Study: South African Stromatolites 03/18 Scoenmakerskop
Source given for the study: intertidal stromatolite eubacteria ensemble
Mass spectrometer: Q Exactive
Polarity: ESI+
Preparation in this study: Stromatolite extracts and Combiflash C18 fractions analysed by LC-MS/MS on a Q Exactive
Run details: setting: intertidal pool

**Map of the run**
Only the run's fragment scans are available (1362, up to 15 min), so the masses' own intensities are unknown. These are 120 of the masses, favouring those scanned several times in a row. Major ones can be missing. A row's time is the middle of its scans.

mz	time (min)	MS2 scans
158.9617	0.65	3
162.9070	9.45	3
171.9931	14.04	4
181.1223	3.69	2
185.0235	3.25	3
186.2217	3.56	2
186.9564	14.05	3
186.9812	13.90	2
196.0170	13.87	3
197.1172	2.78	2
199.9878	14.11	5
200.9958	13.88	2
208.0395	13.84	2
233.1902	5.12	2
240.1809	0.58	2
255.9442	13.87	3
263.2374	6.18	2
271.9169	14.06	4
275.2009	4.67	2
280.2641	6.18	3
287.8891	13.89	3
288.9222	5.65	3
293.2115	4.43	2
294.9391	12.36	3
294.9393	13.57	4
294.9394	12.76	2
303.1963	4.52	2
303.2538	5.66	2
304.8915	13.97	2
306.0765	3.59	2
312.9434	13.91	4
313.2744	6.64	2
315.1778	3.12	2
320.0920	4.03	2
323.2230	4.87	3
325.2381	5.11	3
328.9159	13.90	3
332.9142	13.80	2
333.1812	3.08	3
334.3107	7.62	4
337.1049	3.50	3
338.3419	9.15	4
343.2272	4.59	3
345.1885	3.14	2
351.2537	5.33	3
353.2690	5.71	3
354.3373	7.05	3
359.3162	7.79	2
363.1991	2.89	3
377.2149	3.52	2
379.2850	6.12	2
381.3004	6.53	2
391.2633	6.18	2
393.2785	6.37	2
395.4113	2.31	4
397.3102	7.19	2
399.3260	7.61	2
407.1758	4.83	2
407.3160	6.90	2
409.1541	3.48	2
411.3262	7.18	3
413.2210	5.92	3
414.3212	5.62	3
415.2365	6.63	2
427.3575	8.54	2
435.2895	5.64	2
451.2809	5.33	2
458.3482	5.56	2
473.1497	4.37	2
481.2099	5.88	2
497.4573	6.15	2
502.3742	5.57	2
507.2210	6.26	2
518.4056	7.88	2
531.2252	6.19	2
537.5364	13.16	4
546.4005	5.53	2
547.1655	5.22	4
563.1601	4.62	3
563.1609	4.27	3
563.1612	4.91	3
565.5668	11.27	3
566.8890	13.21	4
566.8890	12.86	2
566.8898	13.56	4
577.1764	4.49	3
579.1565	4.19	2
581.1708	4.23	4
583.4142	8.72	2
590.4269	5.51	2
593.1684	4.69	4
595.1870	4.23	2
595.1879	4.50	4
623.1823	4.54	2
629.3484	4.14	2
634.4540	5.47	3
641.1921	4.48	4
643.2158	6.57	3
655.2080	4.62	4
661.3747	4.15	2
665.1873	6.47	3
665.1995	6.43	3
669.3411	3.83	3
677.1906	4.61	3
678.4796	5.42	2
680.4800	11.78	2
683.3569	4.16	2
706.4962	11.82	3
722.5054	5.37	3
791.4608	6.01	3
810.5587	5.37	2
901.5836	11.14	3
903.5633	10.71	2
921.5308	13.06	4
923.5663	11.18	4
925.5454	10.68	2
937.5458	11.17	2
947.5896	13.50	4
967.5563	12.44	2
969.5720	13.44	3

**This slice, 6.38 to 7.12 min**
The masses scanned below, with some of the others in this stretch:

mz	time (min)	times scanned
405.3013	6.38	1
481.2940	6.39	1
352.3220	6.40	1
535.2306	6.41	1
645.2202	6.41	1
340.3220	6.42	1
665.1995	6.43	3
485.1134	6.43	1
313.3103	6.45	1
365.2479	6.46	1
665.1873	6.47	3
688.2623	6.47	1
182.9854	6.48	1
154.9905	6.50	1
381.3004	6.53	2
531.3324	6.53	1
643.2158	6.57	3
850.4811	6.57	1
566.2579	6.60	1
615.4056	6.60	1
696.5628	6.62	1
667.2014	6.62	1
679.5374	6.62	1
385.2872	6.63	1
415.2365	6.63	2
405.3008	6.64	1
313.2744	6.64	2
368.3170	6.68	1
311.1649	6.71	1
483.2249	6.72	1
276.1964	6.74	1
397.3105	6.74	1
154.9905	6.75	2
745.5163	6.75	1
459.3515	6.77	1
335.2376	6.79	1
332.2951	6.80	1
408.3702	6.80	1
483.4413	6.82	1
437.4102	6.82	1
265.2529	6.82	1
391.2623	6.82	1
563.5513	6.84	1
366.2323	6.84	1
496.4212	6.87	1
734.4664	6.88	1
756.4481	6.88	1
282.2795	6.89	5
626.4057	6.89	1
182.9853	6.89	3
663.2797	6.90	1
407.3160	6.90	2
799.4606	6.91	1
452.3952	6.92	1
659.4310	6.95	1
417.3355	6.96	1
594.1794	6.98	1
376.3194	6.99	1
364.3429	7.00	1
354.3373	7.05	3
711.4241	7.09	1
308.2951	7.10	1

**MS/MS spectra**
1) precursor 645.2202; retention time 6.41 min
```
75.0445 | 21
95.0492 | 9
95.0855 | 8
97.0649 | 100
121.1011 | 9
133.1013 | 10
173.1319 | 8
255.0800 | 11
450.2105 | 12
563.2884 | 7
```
By mass alone: 133.1013 C10H13+, 121.1011 C9H13+, 97.0649 C6H9O+, 95.0855 C7H11+, 95.0492 C6H7O+, 75.0445 C3H7O2+.

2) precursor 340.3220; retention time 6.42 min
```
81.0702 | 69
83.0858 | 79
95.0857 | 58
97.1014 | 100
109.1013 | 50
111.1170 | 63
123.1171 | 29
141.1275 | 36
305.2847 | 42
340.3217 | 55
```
Ion formula C21H42NO2+; adduct and structure open. Estimated probability 0.99.
Annotated peaks:
  340.3217 = C21H42NO2+ precursor
  305.2847 = C21H37O+
  141.1275 = C9H17O+
  123.1171 = C9H15+
  111.1170 = C8H15+
  109.1013 = C8H13+
  97.1014 = C7H13+
  95.0857 = C7H11+
  83.0858 = C6H11+
  81.0702 = C6H9+

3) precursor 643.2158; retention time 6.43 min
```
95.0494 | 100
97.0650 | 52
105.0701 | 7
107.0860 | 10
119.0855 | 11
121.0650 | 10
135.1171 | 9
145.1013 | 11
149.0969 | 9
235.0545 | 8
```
By mass alone: 149.0969 C10H13O+, 145.1013 C11H13+, 135.1171 C10H15+, 121.0650 C8H9O+, 119.0855 C9H11+, 107.0860 C8H11+, 105.0701 C8H9+, 97.0650 C6H9O+, 95.0494 C6H7O+.

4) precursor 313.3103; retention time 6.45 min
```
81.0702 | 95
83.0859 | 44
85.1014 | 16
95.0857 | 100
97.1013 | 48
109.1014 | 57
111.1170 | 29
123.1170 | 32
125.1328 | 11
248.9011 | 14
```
C20H41O2+; most likely C20H40O2 as [M+H]+. No structure assigned. Estimated probability 0.82.
Annotated peaks:
  125.1328 = C9H17+
  123.1170 = C9H15+
  111.1170 = C8H15+
  109.1014 = C8H13+
  97.1013 = C7H13+
  95.0857 = C7H11+
  85.1014 = C6H13+
  83.0859 = C6H11+
  81.0702 = C6H9+

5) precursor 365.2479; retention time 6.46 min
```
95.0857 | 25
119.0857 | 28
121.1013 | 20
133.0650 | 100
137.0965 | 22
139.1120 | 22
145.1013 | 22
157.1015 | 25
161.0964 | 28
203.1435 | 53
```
C25H33O2+; most likely C25H32O2 as [M+H]+. No structure assigned. Estimated probability 0.99. Likely class: Prenol lipids.
Annotated peaks:
  203.1435 = C14H19O+
  161.0964 = C11H13O+
  157.1015 = C12H13+
  145.1013 = C11H13+
  139.1120 = C9H15O+
  137.0965 = C9H13O+
  133.0650 = C9H9O+
  121.1013 = C9H13+
  119.0857 = C9H11+
  95.0857 = C7H11+
Structure candidates for C25H32O2 [M+H]+, most likely first:
  CC(C=O)=CC=CC=C(C)C=CC=C(C)C=CC1=C(C)C(=O)CCC1(C)C (in silico) 9%
  CC(C=CC1=C(O)CCCC1(C)C)=CC=CC(C)=Cc1ccc(O)c(C)c1 4%
  not listed 87%

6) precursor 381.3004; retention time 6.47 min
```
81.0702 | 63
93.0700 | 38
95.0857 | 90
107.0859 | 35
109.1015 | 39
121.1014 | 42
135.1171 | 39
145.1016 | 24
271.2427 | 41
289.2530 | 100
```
C23H41O4+; most likely C23H40O4 as [M+H]+. No structure assigned. Estimated probability 0.96. Likely class: Glycerolipids.
Annotated peaks:
  289.2530 = C20H33O+
  271.2427 = C20H31+
  145.1016 = C11H13+
  135.1171 = C10H15+
  121.1014 = C9H13+
  109.1015 = C8H13+
  107.0859 = C8H11+
  95.0857 = C7H11+
  93.0700 = C7H9+
  81.0702 = C6H9+

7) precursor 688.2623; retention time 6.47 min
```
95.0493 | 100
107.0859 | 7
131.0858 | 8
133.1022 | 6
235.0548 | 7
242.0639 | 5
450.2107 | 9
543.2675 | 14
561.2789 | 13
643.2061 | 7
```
By mass alone: 131.0858 C10H11+, 107.0859 C8H11+, 95.0493 C6H7O+.

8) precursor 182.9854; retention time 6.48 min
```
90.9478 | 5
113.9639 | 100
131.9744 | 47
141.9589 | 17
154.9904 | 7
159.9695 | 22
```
Reads as inorganic or metal-containing ion. Estimated probability 0.80.

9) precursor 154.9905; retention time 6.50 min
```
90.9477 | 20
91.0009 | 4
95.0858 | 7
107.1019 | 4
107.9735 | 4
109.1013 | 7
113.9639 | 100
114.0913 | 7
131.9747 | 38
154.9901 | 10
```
Likely iron adduct ion: FeC4H7N2O+. Estimated probability 0.92.

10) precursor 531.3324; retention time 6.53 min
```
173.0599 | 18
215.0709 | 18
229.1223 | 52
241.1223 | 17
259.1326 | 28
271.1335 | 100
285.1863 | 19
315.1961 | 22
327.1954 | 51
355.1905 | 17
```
Best ion formula, uncertain: C31H47O7+. Estimated probability 0.69.
Annotated peaks:
  355.1905 = C22H27O4+
  327.1954 = C21H27O3+
  315.1961 = C20H27O3+
  285.1863 = C19H25O2+
  271.1335 = C17H19O3+
  259.1326 = C16H19O3+
  241.1223 = C16H17O2+
  229.1223 = C15H17O2+
  215.0709 = C13H11O3+
  173.0599 = C11H9O2+

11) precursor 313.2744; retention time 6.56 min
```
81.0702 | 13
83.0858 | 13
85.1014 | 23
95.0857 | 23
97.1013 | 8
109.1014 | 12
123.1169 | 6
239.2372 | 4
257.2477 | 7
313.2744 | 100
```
Ion formula C19H37O3+; adduct and structure open. Estimated probability 1.00. Likely class: Glycerolipids.
Annotated peaks:
  313.2744 = C19H37O3+ precursor
  257.2477 = C16H33O2+
  239.2372 = C16H31O+
  123.1169 = C9H15+
  109.1014 = C8H13+
  97.1013 = C7H13+
  95.0857 = C7H11+
  85.1014 = C6H13+
  83.0858 = C6H11+
  81.0702 = C6H9+

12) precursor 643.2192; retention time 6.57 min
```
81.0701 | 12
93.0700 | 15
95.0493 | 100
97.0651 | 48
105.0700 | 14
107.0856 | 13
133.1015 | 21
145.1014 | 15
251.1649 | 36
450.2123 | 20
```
Tentative formulas, best first: C24H39N2O18+ 0.37. By mass alone: 145.1014 C11H13+, 133.1015 C10H13+, 107.0856 C8H11+, 105.0700 C8H9+, 97.0651 C6H9O+, 95.0493 C6H7O+, 93.0700 C7H9+, 81.0701 C6H9+.

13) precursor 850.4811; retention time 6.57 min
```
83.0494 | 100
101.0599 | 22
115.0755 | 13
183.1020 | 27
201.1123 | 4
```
By mass alone: 115.0755 C6H11O2+, 101.0599 C5H9O2+, 83.0494 C5H7O+.

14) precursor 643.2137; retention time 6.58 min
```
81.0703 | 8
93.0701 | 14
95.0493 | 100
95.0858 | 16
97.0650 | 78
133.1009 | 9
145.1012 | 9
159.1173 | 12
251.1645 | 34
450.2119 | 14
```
Tentative formulas, best first: C31H35N2O13+ 0.27. By mass alone: 159.1173 C12H15+, 145.1012 C11H13+, 133.1009 C10H13+, 97.0650 C6H9O+, 95.0858 C7H11+, 95.0493 C6H7O+, 93.0701 C7H9+, 81.0703 C6H9+.

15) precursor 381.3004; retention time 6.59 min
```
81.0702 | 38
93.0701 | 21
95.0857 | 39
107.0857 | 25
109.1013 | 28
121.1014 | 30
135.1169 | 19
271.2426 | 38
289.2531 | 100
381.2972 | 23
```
C23H41O4+; most likely C23H40O4 as [M+H]+. No structure assigned. Estimated probability 0.96. Likely class: Glycerolipids.
Annotated peaks:
  381.2972 = C23H41O4+ precursor
  289.2531 = C20H33O+
  271.2426 = C20H31+
  135.1169 = C10H15+
  121.1014 = C9H13+
  109.1013 = C8H13+
  107.0857 = C8H11+
  95.0857 = C7H11+
  93.0701 = C7H9+
  81.0702 = C6H9+

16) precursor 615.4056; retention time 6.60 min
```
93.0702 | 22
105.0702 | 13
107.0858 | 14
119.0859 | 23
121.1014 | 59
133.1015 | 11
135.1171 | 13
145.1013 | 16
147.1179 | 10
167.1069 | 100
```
Best ion formula, uncertain: C40H55O5+. This scan alone may not settle the call. Estimated probability 0.56.
Annotated peaks:
  167.1069 = C10H15O2+
  147.1179 = C11H15+
  145.1013 = C11H13+
  135.1171 = C10H15+
  133.1015 = C10H13+
  121.1014 = C9H13+
  119.0859 = C9H11+
  107.0858 = C8H11+
  105.0702 = C8H9+
  93.0702 = C7H9+

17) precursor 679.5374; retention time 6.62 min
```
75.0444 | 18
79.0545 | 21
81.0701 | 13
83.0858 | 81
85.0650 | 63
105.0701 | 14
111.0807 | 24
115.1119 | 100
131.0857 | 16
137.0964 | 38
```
C37H75O10+; most likely C37H74O10 as [M+H]+. No structure assigned. Estimated probability 0.76.
Annotated peaks:
  137.0964 = C9H13O+
  131.0857 = C10H11+
  115.1119 = C7H15O+
  111.0807 = C7H11O+
  105.0701 = C8H9+
  85.0650 = C5H9O+
  83.0858 = C6H11+
  81.0701 = C6H9+
  79.0545 = C6H7+
  75.0444 = C3H7O2+
Structure candidates for C37H74O10 [M+H]+, most likely first:
  4,6,8,10,12,14,16,18,20,22-decamethoxyheptacos-1-ene, C=CCC(CC(CC(CC(CC(CC(CC(CC(CC(CC(CCCCC)OC)OC)OC)OC)OC)OC)OC)OC)OC)OC 44%
  not listed 56%

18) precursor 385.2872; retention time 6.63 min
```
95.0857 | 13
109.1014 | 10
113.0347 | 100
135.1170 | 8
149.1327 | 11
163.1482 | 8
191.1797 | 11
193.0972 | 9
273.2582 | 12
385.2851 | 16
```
Best ion formula, uncertain: C27H38Na+. Another ion of the same compound would help confirm this.

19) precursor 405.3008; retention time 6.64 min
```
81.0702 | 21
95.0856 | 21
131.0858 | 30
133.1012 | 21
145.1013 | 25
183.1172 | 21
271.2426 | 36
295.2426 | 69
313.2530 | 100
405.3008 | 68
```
Ion formula C25H41O4+; adduct and structure open. Estimated probability 0.94.
Annotated peaks:
  405.3008 = C25H41O4+ precursor
  313.2530 = C22H33O+
  295.2426 = C22H31+
  271.2426 = C20H31+
  183.1172 = C14H15+
  145.1013 = C11H13+
  133.1012 = C10H13+
  131.0858 = C10H11+
  95.0856 = C7H11+
  81.0702 = C6H9+

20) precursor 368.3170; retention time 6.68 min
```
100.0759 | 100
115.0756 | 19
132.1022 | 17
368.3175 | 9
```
C22H42NO3+; most likely C22H41NO3 as [M+H]+. No structure assigned. Estimated probability 0.93. Likely class: Carboxylic acids and derivatives.
Annotated peaks:
  368.3175 = C22H42NO3+ precursor
  132.1022 = C6H14NO2+
  115.0756 = C6H11O2+
  100.0759 = C5H10NO+

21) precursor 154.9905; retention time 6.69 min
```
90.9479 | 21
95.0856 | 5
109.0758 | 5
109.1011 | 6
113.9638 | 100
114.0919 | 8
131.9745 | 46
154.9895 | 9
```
Likely iron adduct ion: FeC4H7N2O+. Estimated probability 0.92.

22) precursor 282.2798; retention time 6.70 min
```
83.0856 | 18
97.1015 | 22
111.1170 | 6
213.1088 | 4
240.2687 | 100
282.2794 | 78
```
Ion formula C18H36NO+; adduct and structure open. Estimated probability 0.98.
Annotated peaks:
  282.2794 = C18H36NO+ precursor
  240.2687 = C16H34N+
  111.1170 = C8H15+
  97.1015 = C7H13+
  83.0856 = C6H11+

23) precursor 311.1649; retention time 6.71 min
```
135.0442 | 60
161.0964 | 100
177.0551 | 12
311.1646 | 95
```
Avobenzone, C20H22O3, [M+H]+, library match (level 2). SMILES COc1ccc(C(=O)CC(=O)c2ccc(C(C)(C)C)cc2)cc1 Isomers are not excluded. (Linear 1,3-diarylpropanoids).
Annotated peaks:
  311.1646 = C20H23O3+ precursor
  177.0551 = C10H9O3+ (*C(=O)CC(=O)c1ccc(OC)cc1)
  161.0964 = C11H13O+ (*C(=O)c1ccc(C(C)(C)C)cc1)
  135.0442 = C8H7O2+ methylenedioxybenzyl or methoxybenzoyl

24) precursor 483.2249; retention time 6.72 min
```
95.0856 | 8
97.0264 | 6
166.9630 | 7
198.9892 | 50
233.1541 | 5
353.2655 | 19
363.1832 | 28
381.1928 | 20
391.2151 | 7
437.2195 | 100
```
Neutral losses: CH2O2 to 437.2195. By mass alone: 95.0856 C7H11+.

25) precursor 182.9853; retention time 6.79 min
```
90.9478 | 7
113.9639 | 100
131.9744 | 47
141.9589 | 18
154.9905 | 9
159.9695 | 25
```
Reads as inorganic or metal-containing ion. Estimated probability 0.80.

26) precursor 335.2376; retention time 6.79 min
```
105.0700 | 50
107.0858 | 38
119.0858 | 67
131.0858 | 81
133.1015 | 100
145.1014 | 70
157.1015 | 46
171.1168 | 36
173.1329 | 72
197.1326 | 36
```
Best ion formula, uncertain: C24H31O+. Estimated probability 0.59.
Annotated peaks:
  197.1326 = C15H17+
  173.1329 = C13H17+
  171.1168 = C13H15+
  157.1015 = C12H13+
  145.1014 = C11H13+
  133.1015 = C10H13+
  131.0858 = C10H11+
  119.0858 = C9H11+
  107.0858 = C8H11+
  105.0700 = C8H9+

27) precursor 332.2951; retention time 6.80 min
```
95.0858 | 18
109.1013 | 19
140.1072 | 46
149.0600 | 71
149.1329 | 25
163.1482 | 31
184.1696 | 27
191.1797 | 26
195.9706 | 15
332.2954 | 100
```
C22H38NO+; most likely C22H37NO as [M+H]+. No structure assigned. Estimated probability 0.74.
Annotated peaks:
  332.2954 = C22H38NO+ precursor
  191.1797 = C14H23+
  184.1696 = C11H22NO+
  163.1482 = C12H19+
  149.1329 = C11H17+
  140.1072 = C8H14NO+
  109.1013 = C8H13+
  95.0858 = C7H11+
Structure candidates for C22H37NO [M+H]+, most likely first:
  CC(=O)NCC=C(C)CCC=C(C)CCC=C(C)CCC=C(C)C 18%
  not listed 82%

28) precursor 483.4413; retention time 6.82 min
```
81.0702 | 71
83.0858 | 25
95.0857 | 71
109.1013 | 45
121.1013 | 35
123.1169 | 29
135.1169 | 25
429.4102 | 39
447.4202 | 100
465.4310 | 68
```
C30H59O4+; most likely C30H58O4 as [M+H]+. No structure assigned. Estimated probability 0.82. Likely class: Fatty Acyls.
Annotated peaks:
  465.4310 = C30H57O3+
  447.4202 = C30H55O2+
  429.4102 = C30H53O+
  135.1169 = C10H15+
  123.1169 = C9H15+
  121.1013 = C9H13+
  109.1013 = C8H13+
  95.0857 = C7H11+
  83.0858 = C6H11+
  81.0702 = C6H9+
Structure candidates for C30H58O4 [M+H]+, most likely first:
  CCCCCCCCCCC(O)C1CCC(C2CCC(C(O)CCCCCCCCCC)O2)O1 11%
  CCCCCCCCCCCCC(O)C1CCC(C2CCC(C(O)CCCCCCCC)O2)O1 6%
  not listed 83%

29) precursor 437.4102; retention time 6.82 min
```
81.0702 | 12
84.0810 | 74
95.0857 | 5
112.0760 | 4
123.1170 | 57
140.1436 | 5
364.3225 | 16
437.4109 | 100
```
C27H53N2O2+; most likely C27H52N2O2 as [M+H]+. No structure assigned. Estimated probability 0.87.
Annotated peaks:
  437.4109 = C27H53N2O2+ precursor
  364.3225 = C23H42NO2+
  140.1436 = C9H18N+
  123.1170 = C9H15+
  112.0760 = C6H10NO+
  95.0857 = C7H11+
  84.0810 = C5H10N+
  81.0702 = C6H9+
Structure candidates for C27H52N2O2 [M+H]+, most likely first:
  CCCCCCCCCCCCCCCCC(=O)C(=O)NC1CC(C)(C)NC(C)(C)C1 (in silico) 13%
  CCCCCCC(O)CC=CCCCCCCCC(=O)NC1CC(C)(C)NC(C)(C)C1 (in silico) 7%
  not listed 80%

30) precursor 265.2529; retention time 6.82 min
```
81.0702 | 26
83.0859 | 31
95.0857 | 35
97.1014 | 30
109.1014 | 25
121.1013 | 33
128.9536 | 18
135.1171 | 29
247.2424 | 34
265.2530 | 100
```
Ion formula C18H33O+; adduct and structure open. Estimated probability 1.00. Likely class: Fatty Acyls.
Annotated peaks:
  265.2530 = C18H33O+ precursor
  247.2424 = C18H31+
  135.1171 = C10H15+
  121.1013 = C9H13+
  109.1014 = C8H13+
  97.1014 = C7H13+
  95.0857 = C7H11+
  83.0859 = C6H11+
  81.0702 = C6H9+

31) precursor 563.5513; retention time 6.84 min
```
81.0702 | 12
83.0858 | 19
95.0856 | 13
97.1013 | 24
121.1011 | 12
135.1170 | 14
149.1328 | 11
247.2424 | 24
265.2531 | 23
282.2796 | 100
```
Ion formula C36H71N2O2+; adduct and structure open. Estimated probability 1.00. Likely class: Fatty Acyls.
Annotated peaks:
  282.2796 = C18H36NO+
  265.2531 = C18H33O+
  247.2424 = C18H31+
  149.1328 = C11H17+
  135.1170 = C10H15+
  121.1011 = C9H13+
  97.1013 = C7H13+
  95.0856 = C7H11+
  83.0858 = C6H11+
  81.0702 = C6H9+

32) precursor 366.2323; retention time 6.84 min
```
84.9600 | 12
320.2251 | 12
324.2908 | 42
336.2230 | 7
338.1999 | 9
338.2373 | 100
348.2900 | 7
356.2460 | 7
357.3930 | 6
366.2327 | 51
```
Neutral losses: CO to 338.2373.

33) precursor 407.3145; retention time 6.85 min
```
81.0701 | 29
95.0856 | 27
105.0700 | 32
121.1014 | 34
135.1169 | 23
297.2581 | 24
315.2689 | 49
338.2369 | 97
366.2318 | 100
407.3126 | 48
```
Ion formula C25H43O4+; adduct and structure open. Estimated probability 1.00.
Annotated peaks:
  407.3126 = C25H43O4+ precursor
  315.2689 = C22H35O+
  297.2581 = C22H33+
  135.1169 = C10H15+
  121.1014 = C9H13+
  105.0700 = C8H9+
  95.0856 = C7H11+
  81.0701 = C6H9+

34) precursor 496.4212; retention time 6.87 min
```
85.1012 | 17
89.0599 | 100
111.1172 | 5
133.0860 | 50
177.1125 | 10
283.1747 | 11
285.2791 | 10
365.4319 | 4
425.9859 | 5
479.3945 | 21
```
C26H58NO7+; most likely C26H54O7 as [M+NH4]+. No structure assigned. Estimated probability 0.95. Likely class: Organooxygen compounds.
Annotated peaks:
  479.3945 = C26H55O7+
  283.1747 = C12H27O7+
  111.1172 = C8H15+
  85.1012 = C6H13+
Structure candidates for C26H54O7 [M+NH4]+, most likely first:
  3,6,9,12,15,18-Hexaoxadotriacontan-1-ol, CCCCCCCCCCCCCCOCCOCCOCCOCCOCCOCCO 57%
  not listed 43%

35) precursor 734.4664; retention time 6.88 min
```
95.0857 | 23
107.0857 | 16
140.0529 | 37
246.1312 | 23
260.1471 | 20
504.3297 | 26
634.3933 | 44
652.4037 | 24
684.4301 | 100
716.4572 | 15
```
Tentative formulas, best first: C41H68NO8S+ 0.13. Neutral losses: H2O to 716.4572. By mass alone: 107.0857 C8H11+, 95.0857 C7H11+.

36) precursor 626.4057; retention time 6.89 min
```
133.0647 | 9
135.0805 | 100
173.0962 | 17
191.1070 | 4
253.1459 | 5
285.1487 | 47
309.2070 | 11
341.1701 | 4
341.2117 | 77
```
C37H56NO7+; most likely C37H52O7 as [M+NH4]+. No structure assigned. Estimated probability 0.95. Likely class: Benzene and substituted derivatives.
Annotated peaks:
  341.2117 = C22H29O3+
  309.2070 = C18H29O4+
  285.1487 = C18H21O3+
  191.1070 = C12H15O2+
  173.0962 = C12H13O+
  135.0805 = C9H11O+
  133.0647 = C9H9O+

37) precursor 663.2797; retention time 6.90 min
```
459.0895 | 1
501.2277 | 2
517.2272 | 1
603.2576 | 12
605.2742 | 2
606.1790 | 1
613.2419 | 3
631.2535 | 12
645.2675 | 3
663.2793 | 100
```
Tentative formulas, best first: C36H40N4NaO7+ 0.22. Neutral losses: H2O to 645.2675, CH4O to 631.2535, C2H4O2 to 603.2576, C6H10O5 to 501.2277.

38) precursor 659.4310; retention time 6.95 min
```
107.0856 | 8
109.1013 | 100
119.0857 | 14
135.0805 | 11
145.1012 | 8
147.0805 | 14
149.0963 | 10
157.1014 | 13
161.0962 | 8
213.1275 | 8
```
C42H58O6, seen as [M+H]+. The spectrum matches Fucoxanthin, O=C(CC12OC1(C)CC(O)CC2(C)C)C(C)=CC=CC(C)=CC=CC=C(C)C=CC=C(C)C=C=C1C(C)(C)CC(OC(C)=O)CC1(C)O (MSI level 2). (Prenol lipids).
Annotated peaks:
  213.1275 = C15H17O+
  161.0962 = C11H13O+
  157.1014 = C12H13+
  149.0963 = C10H13O+
  147.0805 = C10H11O+
  145.1012 = C11H13+
  135.0805 = C9H11O+
  119.0857 = C9H11+
  109.1013 = C8H13+
  107.0856 = C8H11+

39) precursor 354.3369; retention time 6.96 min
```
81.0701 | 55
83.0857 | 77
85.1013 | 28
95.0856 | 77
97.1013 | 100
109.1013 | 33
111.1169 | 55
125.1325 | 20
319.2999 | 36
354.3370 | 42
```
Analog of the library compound (NCCCCCCCCCCCCCCCC(=O)C1CCCCC1); mass difference +15.9949, +O. So [M+H]+ of C22H43NO2. The scaffold is a hypothesis.
Annotated peaks:
  354.3370 = C22H44NO2+ precursor
  319.2999 = C22H39O+
  125.1325 = C9H17+
  111.1169 = C8H15+
  109.1013 = C8H13+
  97.1013 = C7H13+
  95.0856 = C7H11+
  85.1013 = C6H13+
  83.0857 = C6H11+
  81.0701 = C6H9+

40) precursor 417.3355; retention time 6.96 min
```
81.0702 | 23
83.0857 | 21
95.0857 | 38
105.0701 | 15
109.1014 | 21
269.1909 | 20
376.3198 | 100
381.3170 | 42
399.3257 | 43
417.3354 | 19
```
Best ion formula, uncertain: C27H45O3+. Estimated probability 0.84.
Annotated peaks:
  417.3354 = C27H45O3+ precursor
  399.3257 = C27H43O2+
  381.3170 = C27H41O+
  109.1014 = C8H13+
  105.0701 = C8H9+
  95.0857 = C7H11+
  83.0857 = C6H11+
  81.0702 = C6H9+
Structure candidates for C27H44O3 [M+H]+, most likely first:
  Calcitriol, C=C1C(=CC=C2CCCC3(C)C2CCC3C(C)CCCC(C)(C)O)CC(O)CC1O 10%
  epoxy-7alpha-hydroxycholesterol, CC(CCC1OC1(C)C)C1CCC2C3C(O)C=C4CC(O)CCC4(C)C3CCC12C 7%
  Secalciferol, C=C1CCC(O)CC1=CC=C1CCCC2(C)C1CCC2C(C)CCC(O)C(C)(C)O 7%
  not listed 76%

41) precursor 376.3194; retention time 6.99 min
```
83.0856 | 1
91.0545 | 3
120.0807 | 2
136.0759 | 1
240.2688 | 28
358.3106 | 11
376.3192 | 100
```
Comes out with scan 39, and the two masses fit one molecule, C22H43NO2, as [M+H]+ there and [M+Na]+ here. That would make the ion C22H43NNaO2+.
Annotated peaks:
  376.3192 = C22H43NNaO2+ precursor
  240.2688 = C16H34N+
  120.0807 = C8H10N+
  91.0545 = C7H7+
  83.0856 = C6H11+

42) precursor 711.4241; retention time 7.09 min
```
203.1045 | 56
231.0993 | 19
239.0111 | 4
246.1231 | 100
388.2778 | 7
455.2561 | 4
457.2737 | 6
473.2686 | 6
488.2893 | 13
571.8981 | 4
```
Tentative formulas, best first: C43H60NaO7+ 0.20.

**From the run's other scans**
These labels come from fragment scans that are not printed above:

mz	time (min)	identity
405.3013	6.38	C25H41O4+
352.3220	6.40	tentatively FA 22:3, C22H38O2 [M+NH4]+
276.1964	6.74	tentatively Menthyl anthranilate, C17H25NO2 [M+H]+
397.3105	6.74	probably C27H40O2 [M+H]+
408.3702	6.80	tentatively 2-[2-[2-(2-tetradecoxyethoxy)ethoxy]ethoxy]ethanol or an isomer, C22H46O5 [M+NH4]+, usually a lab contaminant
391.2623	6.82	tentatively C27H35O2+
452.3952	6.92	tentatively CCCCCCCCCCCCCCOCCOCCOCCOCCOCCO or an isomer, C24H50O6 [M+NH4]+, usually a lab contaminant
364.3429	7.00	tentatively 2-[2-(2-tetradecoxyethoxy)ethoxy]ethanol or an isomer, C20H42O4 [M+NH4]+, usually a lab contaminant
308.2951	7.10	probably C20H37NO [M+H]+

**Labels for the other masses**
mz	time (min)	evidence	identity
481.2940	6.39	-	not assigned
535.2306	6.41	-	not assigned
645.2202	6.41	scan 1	not assigned
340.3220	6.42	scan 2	C21H42NO2+
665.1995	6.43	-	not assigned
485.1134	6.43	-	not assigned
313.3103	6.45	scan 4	probably C20H40O2 [M+H]+
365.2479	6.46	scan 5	probably C25H32O2 [M+H]+
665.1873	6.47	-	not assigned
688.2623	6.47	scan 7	not assigned
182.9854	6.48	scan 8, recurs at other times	probably an inorganic or metal-containing ion (perhaps background, or a peak's tail)
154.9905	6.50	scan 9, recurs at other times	probably an iron adduct ion (perhaps background, or a peak's tail)
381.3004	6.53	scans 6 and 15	probably C23H40O4 [M+H]+
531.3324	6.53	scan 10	tentatively C31H47O7+
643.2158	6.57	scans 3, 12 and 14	not assigned
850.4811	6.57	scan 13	not assigned
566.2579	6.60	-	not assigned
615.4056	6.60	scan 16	tentatively C40H55O5+
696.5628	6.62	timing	probably [M+NH4]+ of the molecule that gives 679.5374 (C37H74O10)
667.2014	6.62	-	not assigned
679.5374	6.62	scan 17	probably C37H74O10 [M+H]+
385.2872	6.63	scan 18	tentatively C27H38Na+
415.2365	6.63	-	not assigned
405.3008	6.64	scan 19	C25H41O4+
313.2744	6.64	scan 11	C19H37O3+
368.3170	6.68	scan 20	probably C22H41NO3 [M+H]+
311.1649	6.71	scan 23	putatively Avobenzone, C20H22O3 [M+H]+
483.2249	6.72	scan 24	not assigned
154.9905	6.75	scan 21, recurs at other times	probably an iron adduct ion (perhaps background, or a peak's tail)
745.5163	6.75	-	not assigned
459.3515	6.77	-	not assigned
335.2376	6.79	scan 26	tentatively C24H31O+
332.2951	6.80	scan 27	probably C22H37NO [M+H]+
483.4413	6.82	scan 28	probably C30H58O4 [M+H]+
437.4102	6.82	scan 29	probably C27H52N2O2 [M+H]+
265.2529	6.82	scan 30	C18H33O+
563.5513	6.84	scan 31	C36H71N2O2+
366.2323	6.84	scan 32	not assigned
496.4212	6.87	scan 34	probably C26H54O7 [M+NH4]+
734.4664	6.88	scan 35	not assigned
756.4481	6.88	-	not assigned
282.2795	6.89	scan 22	C18H36NO+
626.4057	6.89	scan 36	probably C37H52O7 [M+NH4]+
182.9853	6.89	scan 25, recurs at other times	probably an inorganic or metal-containing ion (perhaps background, or a peak's tail)
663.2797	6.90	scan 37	not assigned
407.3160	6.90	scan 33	C25H43O4+
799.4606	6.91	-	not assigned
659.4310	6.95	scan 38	putatively Fucoxanthin, C42H58O6 [M+H]+
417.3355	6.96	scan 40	tentatively C27H45O3+
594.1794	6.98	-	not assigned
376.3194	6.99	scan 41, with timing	probably [M+Na]+ of the molecule that gives 354.3373 (C22H43NO2)
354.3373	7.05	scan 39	probably C22H43NO2 [M+H]+
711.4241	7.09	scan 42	not assigned

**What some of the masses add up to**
- At 6.62 min, 2 masses probably come from one molecule, C37H74O10: 679.5374 [M+H]+ and 696.5628 [M+NH4]+.
- At 7.05 min, 2 masses probably come from one molecule, C22H43NO2: 354.3373 [M+H]+ and 376.3194 [M+Na]+.